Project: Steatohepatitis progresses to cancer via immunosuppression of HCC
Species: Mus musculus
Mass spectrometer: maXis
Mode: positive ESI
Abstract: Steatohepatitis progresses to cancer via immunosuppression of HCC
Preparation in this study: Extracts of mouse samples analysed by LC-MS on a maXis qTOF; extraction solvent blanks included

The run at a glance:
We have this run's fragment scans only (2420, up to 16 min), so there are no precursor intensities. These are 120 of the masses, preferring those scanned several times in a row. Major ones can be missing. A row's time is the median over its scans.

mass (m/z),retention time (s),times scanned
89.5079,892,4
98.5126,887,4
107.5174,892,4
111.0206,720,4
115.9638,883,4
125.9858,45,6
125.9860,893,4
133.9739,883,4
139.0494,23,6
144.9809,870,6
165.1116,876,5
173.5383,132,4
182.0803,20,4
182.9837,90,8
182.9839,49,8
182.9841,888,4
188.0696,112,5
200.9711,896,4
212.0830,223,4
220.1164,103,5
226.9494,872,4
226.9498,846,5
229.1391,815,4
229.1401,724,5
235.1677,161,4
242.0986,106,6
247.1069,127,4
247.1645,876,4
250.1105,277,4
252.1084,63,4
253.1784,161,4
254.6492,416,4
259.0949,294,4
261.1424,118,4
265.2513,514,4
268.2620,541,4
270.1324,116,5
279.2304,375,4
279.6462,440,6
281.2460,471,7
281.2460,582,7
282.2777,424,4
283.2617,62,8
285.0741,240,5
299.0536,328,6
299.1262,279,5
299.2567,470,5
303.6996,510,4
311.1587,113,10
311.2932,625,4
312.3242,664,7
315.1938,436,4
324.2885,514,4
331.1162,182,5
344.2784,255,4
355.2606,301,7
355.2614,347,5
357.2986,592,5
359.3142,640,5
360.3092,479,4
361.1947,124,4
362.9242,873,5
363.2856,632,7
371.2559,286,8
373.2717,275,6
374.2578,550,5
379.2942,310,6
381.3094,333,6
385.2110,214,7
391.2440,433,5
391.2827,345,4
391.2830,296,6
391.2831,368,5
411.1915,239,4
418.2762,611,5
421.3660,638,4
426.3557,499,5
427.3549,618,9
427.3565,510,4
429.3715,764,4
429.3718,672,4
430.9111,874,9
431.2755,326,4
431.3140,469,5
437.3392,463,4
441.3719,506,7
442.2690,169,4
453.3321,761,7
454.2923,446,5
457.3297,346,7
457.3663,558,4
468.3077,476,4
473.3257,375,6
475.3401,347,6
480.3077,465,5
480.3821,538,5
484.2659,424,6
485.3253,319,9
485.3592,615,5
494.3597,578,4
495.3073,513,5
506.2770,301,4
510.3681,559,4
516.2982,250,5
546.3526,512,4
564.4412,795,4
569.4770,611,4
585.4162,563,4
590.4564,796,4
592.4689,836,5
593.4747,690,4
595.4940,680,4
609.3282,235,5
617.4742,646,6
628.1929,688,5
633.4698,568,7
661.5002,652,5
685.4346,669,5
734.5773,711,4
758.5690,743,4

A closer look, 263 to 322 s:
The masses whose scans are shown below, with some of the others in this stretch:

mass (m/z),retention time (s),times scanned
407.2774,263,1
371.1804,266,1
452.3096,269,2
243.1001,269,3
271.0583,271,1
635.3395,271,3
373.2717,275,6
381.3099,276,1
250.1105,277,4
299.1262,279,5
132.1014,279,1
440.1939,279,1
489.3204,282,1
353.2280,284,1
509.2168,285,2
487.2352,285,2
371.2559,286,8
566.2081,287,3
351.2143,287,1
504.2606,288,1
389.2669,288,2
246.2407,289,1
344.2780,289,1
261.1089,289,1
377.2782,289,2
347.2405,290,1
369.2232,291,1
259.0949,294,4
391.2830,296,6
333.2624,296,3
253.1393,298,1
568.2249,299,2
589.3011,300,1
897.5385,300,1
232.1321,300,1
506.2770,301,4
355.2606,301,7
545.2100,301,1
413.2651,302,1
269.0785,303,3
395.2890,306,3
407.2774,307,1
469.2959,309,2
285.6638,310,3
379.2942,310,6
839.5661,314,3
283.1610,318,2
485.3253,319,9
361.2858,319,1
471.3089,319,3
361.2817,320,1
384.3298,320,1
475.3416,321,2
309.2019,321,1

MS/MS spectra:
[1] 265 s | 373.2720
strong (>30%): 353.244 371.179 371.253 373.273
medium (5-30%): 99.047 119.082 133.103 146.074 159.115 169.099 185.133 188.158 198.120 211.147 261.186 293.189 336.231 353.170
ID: Tentative composition C24H37O3+. Some main peaks are unassigned, so the spectrum may be mixed.

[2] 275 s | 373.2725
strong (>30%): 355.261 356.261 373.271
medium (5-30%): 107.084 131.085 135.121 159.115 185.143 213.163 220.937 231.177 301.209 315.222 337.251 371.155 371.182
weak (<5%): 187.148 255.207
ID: Likely formula C24H36O3 ([M+H]+, ion C24H37O3+). Confidence 0.74.
Peak formulas, by exact mass:
- 107.084 C8H11+
- 131.085 C10H11+
- 159.115 C12H15+
- 187.148 C14H19+ (C10H18O3 lost)
- 213.163 C16H21+ (C8H16O3 lost)
- 337.251 C24H33O+ (2 H2O lost)
- 355.261 C24H35O2+ (H2O lost)
- 373.271 C24H37O3+ precursor

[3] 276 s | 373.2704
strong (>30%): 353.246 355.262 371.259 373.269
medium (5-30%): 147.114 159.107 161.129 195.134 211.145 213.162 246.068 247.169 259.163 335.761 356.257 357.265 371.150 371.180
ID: Ion formula C24H37O3+; adduct and structure open. This scan alone may not settle the call.

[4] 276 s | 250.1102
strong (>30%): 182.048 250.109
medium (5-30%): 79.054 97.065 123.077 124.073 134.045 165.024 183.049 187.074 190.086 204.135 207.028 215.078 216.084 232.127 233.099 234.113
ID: Tentative composition C11H16N5S+. This scan alone may not settle the call.

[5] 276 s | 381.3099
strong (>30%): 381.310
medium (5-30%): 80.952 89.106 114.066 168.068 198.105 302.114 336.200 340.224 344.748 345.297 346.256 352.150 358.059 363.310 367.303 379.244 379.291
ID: Tentative composition C22H41N2O3+. This scan alone may not settle the call.

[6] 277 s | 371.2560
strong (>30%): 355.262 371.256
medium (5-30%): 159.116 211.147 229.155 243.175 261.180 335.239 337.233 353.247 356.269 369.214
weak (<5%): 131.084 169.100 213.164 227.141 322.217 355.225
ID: Ion formula C24H35O3+; adduct and structure open.

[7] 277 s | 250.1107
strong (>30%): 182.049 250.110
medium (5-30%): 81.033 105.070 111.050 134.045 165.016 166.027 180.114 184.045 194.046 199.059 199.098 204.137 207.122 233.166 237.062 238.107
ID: [M+H]+ of C11H15N5S; best candidate, uncertain: N-(3-methylbut-2-enyl)-2-methylsulfanyl-7H-purin-6-amine, CSc1nc(NCC=C(C)C)c2[nH]cnc2n1. This scan alone may not settle the call. Confidence 0.54.
Ranked candidates for C11H15N5S [M+H]+:
- N-(3-methylbut-2-enyl)-2-methylsulfanyl-7H-purin-6-amine, CSc1nc(NCC=C(C)C)c2[nH]cnc2n1, p=0.54
- not listed, p=0.46
Peak formulas, by exact mass:
- 134.045 C5H4N5+ (C6H12S lost)
- 182.049 C6H8N5S+ (C5H8 lost)
- 250.110 C11H16N5S+ precursor

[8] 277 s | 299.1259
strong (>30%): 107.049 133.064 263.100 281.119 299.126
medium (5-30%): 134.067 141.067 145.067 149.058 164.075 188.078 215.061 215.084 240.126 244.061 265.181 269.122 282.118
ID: [M+H]+ of C18H18O4; probably Enterolactone, O=C1OCC(Cc2cccc(O)c2)C1Cc1cccc(O)c1 or a near isomer.

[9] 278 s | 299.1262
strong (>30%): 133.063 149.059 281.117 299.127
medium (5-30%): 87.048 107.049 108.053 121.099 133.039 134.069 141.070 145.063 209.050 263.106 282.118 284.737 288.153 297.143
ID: [M+H]+ of C18H18O4; best candidate, uncertain: Enterolactone, O=C1OCC(Cc2cccc(O)c2)C1Cc1cccc(O)c1. Confidence 0.57. Likely class: Furanoid lignans.
Ranked candidates for C18H18O4 [M+H]+:
- Enterolactone, O=C1OCC(Cc2cccc(O)c2)C1Cc1cccc(O)c1, p=0.57
- 3,4-bis[(4-hydroxyphenyl)methyl]oxolan-2-one, O=C1OCC(Cc2ccc(O)cc2)C1Cc1ccc(O)cc1, p=0.04
- not listed, p=0.39
Peak formulas, by exact mass:
- 107.049 C7H7O+ (C11H12O3 lost)
- 133.063 C9H9O+ (C9H10O3 lost)
- 145.063 C10H9O+ (C8H10O3 lost)
- 149.059 C9H9O2+ (C9H10O2 lost)
- 263.106 C18H15O2+ (2 H2O lost)
- 281.117 C18H17O3+ (H2O lost)
- 299.127 C18H19O4+ precursor

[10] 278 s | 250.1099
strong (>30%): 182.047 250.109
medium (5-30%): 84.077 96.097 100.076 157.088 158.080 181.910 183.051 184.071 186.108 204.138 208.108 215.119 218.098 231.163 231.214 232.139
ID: Tentative composition C11H16N5S+. This scan alone may not settle the call. Some main peaks are unassigned, so the spectrum may be mixed.

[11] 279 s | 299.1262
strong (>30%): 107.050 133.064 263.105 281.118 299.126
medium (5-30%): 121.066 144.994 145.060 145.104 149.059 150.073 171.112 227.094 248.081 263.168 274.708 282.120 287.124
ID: Ion formula C18H19O4+; adduct and structure open. This scan alone may not settle the call.

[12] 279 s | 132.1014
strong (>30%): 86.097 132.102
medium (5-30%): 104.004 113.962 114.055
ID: Tentative composition C6H14NO2+. This scan alone may not settle the call.

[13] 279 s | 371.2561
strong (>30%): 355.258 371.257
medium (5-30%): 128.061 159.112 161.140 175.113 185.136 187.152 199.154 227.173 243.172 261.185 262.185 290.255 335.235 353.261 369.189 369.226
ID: Ion formula C24H35O3+; adduct and structure open. This scan alone may not settle the call. Some main peaks are unassigned, so the spectrum may be mixed.

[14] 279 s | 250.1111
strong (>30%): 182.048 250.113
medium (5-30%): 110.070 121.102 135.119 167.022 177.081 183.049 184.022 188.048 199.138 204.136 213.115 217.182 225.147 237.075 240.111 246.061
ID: Neutral losses: C5H8 to 182.048. Fragments with one fitting formula: 121.102 C9H13+, 110.070 C5H8N3+. Commonly read as 110.070 (histidine immonium), though other structures fit.

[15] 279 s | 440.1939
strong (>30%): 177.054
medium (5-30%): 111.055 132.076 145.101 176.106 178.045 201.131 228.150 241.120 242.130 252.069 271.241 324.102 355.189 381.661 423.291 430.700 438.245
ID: Fragments with one fitting formula: 145.101 C11H13+, 111.055 C5H7N2O+.

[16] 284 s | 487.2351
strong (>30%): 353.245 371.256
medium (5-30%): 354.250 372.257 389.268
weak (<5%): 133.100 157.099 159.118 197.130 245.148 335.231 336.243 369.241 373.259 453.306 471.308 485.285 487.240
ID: Tentative composition C24H39O8S+. This scan alone may not settle the call. Some main peaks are unassigned, so the spectrum may be mixed.

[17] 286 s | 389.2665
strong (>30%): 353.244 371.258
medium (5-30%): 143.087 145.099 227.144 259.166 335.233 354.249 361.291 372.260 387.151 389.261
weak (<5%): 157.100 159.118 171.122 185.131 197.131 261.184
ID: Likely formula C24H36O4 ([M+H]+, ion C24H37O4+). Confidence 0.71. Likely class: Steroids and steroid derivatives. This scan alone may not settle the call.
Ranked candidates for C24H36O4 [M+H]+:
- 3,12-Diketocholanic acid, CC(CCC(=O)O)C1CCC2C3CCC4CC(=O)CCC4(C)C3CC(=O)C12C, p=0.22
- 3beta-Hydroxy-11-oxo-5beta-chol-8-en-24-oic Acid, CC(CCC(=O)O)C1CCC2C3=C(C(=O)CC21C)C1(C)CCC(O)CC1CC3, p=0.06
- 3alpha-Hydroxy-15-oxo-5beta-chol-8-en-24-oic Acid, CC(CCC(=O)O)C1CC(=O)C2C3=C(CCC21C)C1(C)CCC(O)CC1CC3, p=0.06
- 3,11-Dioxo-5beta-cholan-24-oic Acid, CC(CCC(=O)O)C1CCC2C3CCC4CC(=O)CCC4(C)C3C(=O)CC12C, p=0.03
- not listed, p=0.63
Peak formulas, by exact mass:
- 157.100 C12H13+
- 185.131 C14H17+
- 197.131 C15H17+ (C9H20O4 lost)
- 259.166 C17H23O2+ (C7H14O2 lost)
- 261.184 C17H25O2+ (C7H12O2 lost)
- 335.233 C24H31O+ (3 H2O lost)
- 353.244 C24H33O2+ (2 H2O lost)
- 371.258 C24H35O3+ (H2O lost)

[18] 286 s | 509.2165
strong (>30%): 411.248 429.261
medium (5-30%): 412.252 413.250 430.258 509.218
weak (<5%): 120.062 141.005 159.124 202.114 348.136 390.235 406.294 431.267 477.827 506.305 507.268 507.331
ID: Likely formula C24H38O8S ([M+Na]+, ion C24H38NaO8S+). This scan alone may not settle the call. Confidence 0.74.
Ranked candidates for C24H38O8S [M+Na]+:
- CC(CCC(=O)O)C1CCC2C3C(=O)CC4CC(OS(=O)(=O)O)CCC4(C)C3CC(O)C12C (in silico), p=0.05
- CC(CCC(=O)O)C1CCC2C3C(O)CC4CC(OS(=O)(=O)O)CCC4(C)C3CC(=O)C12C (in silico), p=0.05
- not listed, p=0.90
Peak formulas, by exact mass:
- 411.248 C24H36NaO4+ (H2O4S lost)
- 429.261 C24H38NaO5+ (SO3 lost)
- 509.218 C24H38NaO8S+ precursor

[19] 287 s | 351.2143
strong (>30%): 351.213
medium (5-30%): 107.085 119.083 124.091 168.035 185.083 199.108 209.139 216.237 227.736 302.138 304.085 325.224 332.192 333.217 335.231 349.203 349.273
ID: Tentative composition C20H31O5+. Some main peaks are unassigned, so the spectrum may be mixed.

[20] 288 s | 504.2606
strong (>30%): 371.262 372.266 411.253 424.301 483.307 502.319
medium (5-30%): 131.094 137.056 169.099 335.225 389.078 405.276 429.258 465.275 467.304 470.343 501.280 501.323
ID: Elutes with scan 18, and the two masses fit one molecule, C24H38O8S, as [M+Na]+ there and [M+NH4]+ here. So this ion is probably C24H42NO8S+.
Peak formulas, by exact mass:
- 169.099 C13H13+
- 371.262 C21H39O3S+ (C3H3NO5 lost)
- 411.253 C23H39O4S+ (CH3NO4 lost)
- 424.301 C24H42NO5+ (SO3 lost)

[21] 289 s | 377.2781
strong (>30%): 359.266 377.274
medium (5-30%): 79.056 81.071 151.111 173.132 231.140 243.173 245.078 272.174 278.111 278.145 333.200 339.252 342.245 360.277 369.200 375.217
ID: Candidate ion formulas, none certain: C22H37N2O3+ 0.76; C20H42O4P+ 0.15. Top candidate: [M+H]+ of C22H36N2O3. Under C22H37N2O3+: peaks explained: 359.266 C22H35N2O2+, 243.173 C17H23O+, 173.132 C13H17+, 151.111 C10H15O+. Neutral losses: H2O to 359.266.

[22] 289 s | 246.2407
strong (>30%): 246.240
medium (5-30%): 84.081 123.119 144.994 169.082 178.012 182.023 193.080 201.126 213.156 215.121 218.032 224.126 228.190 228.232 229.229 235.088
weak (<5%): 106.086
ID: Tentative composition C14H32NO2+. This scan alone may not settle the call.

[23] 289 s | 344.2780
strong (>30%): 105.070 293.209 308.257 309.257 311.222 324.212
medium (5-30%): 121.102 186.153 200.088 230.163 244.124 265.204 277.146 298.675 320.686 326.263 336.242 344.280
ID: Tentative composition C19H38NO4+. Some main peaks are unassigned, so the spectrum may be mixed.

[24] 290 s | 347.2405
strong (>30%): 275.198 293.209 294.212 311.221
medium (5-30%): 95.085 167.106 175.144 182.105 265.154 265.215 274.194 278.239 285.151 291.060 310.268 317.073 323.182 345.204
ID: Tentative composition C18H35O6+. Confidence 0.81.
Ranked candidates for C18H34O6 [M+H]+:
- Phloionic acid, O=C(O)CCCCCCCC(O)C(O)CCCCCCCC(=O)O, p=0.44
- not listed, p=0.56
Peak formulas, by exact mass:
- 95.085 C7H11+
- 167.106 C10H15O2+
- 265.215 C17H29O2+
- 275.198 C18H27O2+
- 293.209 C18H29O3+ (3 H2O lost)
- 311.221 C18H31O4+ (2 H2O lost)

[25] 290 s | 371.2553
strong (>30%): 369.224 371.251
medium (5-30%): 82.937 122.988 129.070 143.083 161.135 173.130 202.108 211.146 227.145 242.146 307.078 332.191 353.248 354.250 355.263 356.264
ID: Tentative composition C24H35O3+. This scan alone may not settle the call.

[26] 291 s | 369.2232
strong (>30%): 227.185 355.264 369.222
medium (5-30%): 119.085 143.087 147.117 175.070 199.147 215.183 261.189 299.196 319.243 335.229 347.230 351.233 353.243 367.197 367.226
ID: Tentative composition C18H34NaO6+. Another ion of the same compound would help confirm this. Some main peaks are unassigned, so the spectrum may be mixed.

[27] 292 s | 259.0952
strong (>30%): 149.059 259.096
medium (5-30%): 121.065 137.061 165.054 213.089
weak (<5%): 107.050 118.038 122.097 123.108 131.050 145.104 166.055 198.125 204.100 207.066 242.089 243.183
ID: Likely formula C15H14O4 ([M+H]+, ion C15H15O4+). This scan alone may not settle the call. Confidence 0.74.
Peak formulas, by exact mass:
- 121.065 C8H9O+ (C7H6O3 lost)
- 149.059 C9H9O2+ (C6H6O2 lost)
- 165.054 C9H9O3+ (C6H6O lost)
- 213.089 C14H13O2+ (CH2O2 lost)
- 259.096 C15H15O4+ precursor

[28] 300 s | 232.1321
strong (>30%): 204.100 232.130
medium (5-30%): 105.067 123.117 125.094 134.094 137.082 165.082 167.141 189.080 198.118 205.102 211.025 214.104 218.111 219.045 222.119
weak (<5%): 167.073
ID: Candidate ion formulas, none certain: C14H18NO2+ 0.09. Neutral losses: C2H4 to 204.100.

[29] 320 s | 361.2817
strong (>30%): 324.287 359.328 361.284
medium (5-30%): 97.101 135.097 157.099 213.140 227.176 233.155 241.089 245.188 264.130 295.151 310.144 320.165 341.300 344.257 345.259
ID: Fragments with one fitting formula: 97.101 C7H13+.

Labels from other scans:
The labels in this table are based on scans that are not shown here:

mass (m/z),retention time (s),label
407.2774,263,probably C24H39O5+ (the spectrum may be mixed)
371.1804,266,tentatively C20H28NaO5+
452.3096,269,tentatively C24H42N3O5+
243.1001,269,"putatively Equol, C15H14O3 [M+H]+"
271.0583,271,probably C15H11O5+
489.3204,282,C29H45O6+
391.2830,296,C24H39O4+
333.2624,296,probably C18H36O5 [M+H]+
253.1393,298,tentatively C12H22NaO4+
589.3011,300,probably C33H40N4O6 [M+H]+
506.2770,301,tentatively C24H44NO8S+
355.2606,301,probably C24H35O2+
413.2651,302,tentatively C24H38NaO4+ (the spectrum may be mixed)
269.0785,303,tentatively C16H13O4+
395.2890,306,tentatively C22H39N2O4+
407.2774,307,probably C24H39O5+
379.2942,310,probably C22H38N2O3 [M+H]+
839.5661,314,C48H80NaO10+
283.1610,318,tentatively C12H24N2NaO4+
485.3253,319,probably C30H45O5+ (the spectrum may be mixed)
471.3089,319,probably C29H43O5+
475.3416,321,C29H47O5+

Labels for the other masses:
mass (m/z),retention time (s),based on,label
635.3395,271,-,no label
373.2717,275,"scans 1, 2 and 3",probably C24H36O3 [M+H]+
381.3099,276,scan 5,tentatively C22H41N2O3+
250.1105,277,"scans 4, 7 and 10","tentatively N-(3-methylbut-2-enyl)-2-methylsulfanyl-7H-purin-6-amine, C11H15N5S [M+H]+"
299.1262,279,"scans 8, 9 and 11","likely Enterolactone or an isomer, C18H18O4 [M+H]+"
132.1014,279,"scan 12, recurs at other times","tentatively C6H14NO2+ (perhaps background, or a peak's tail)"
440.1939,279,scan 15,no label
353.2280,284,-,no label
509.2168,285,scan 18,probably C24H38O8S [M+Na]+
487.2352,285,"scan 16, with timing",probably [M+H]+ of the molecule that gives 509.2168 (C24H38O8S)
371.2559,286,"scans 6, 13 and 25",probably C24H35O3+
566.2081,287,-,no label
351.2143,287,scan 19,tentatively C20H31O5+ (the spectrum may be mixed)
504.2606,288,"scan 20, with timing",probably [M+NH4]+ of the molecule that gives 509.2168 (C24H38O8S)
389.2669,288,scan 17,probably C24H36O4 [M+H]+
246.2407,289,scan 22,tentatively C14H32NO2+
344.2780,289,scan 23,tentatively C19H38NO4+ (the spectrum may be mixed)
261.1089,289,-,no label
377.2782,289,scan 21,no label
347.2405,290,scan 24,tentatively C18H35O6+
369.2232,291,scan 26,tentatively C18H34NaO6+ (the spectrum may be mixed)
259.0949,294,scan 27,probably C15H14O4 [M+H]+
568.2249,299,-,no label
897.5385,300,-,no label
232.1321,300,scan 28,no label
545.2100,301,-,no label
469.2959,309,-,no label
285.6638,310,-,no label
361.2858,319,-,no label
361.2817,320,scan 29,no label
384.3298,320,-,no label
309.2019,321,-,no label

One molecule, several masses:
- At 285 s, 3 masses probably come from one molecule, C24H38O8S: 509.2168 [M+Na]+, 487.2352 [M+H]+ and 504.2606 [M+NH4]+.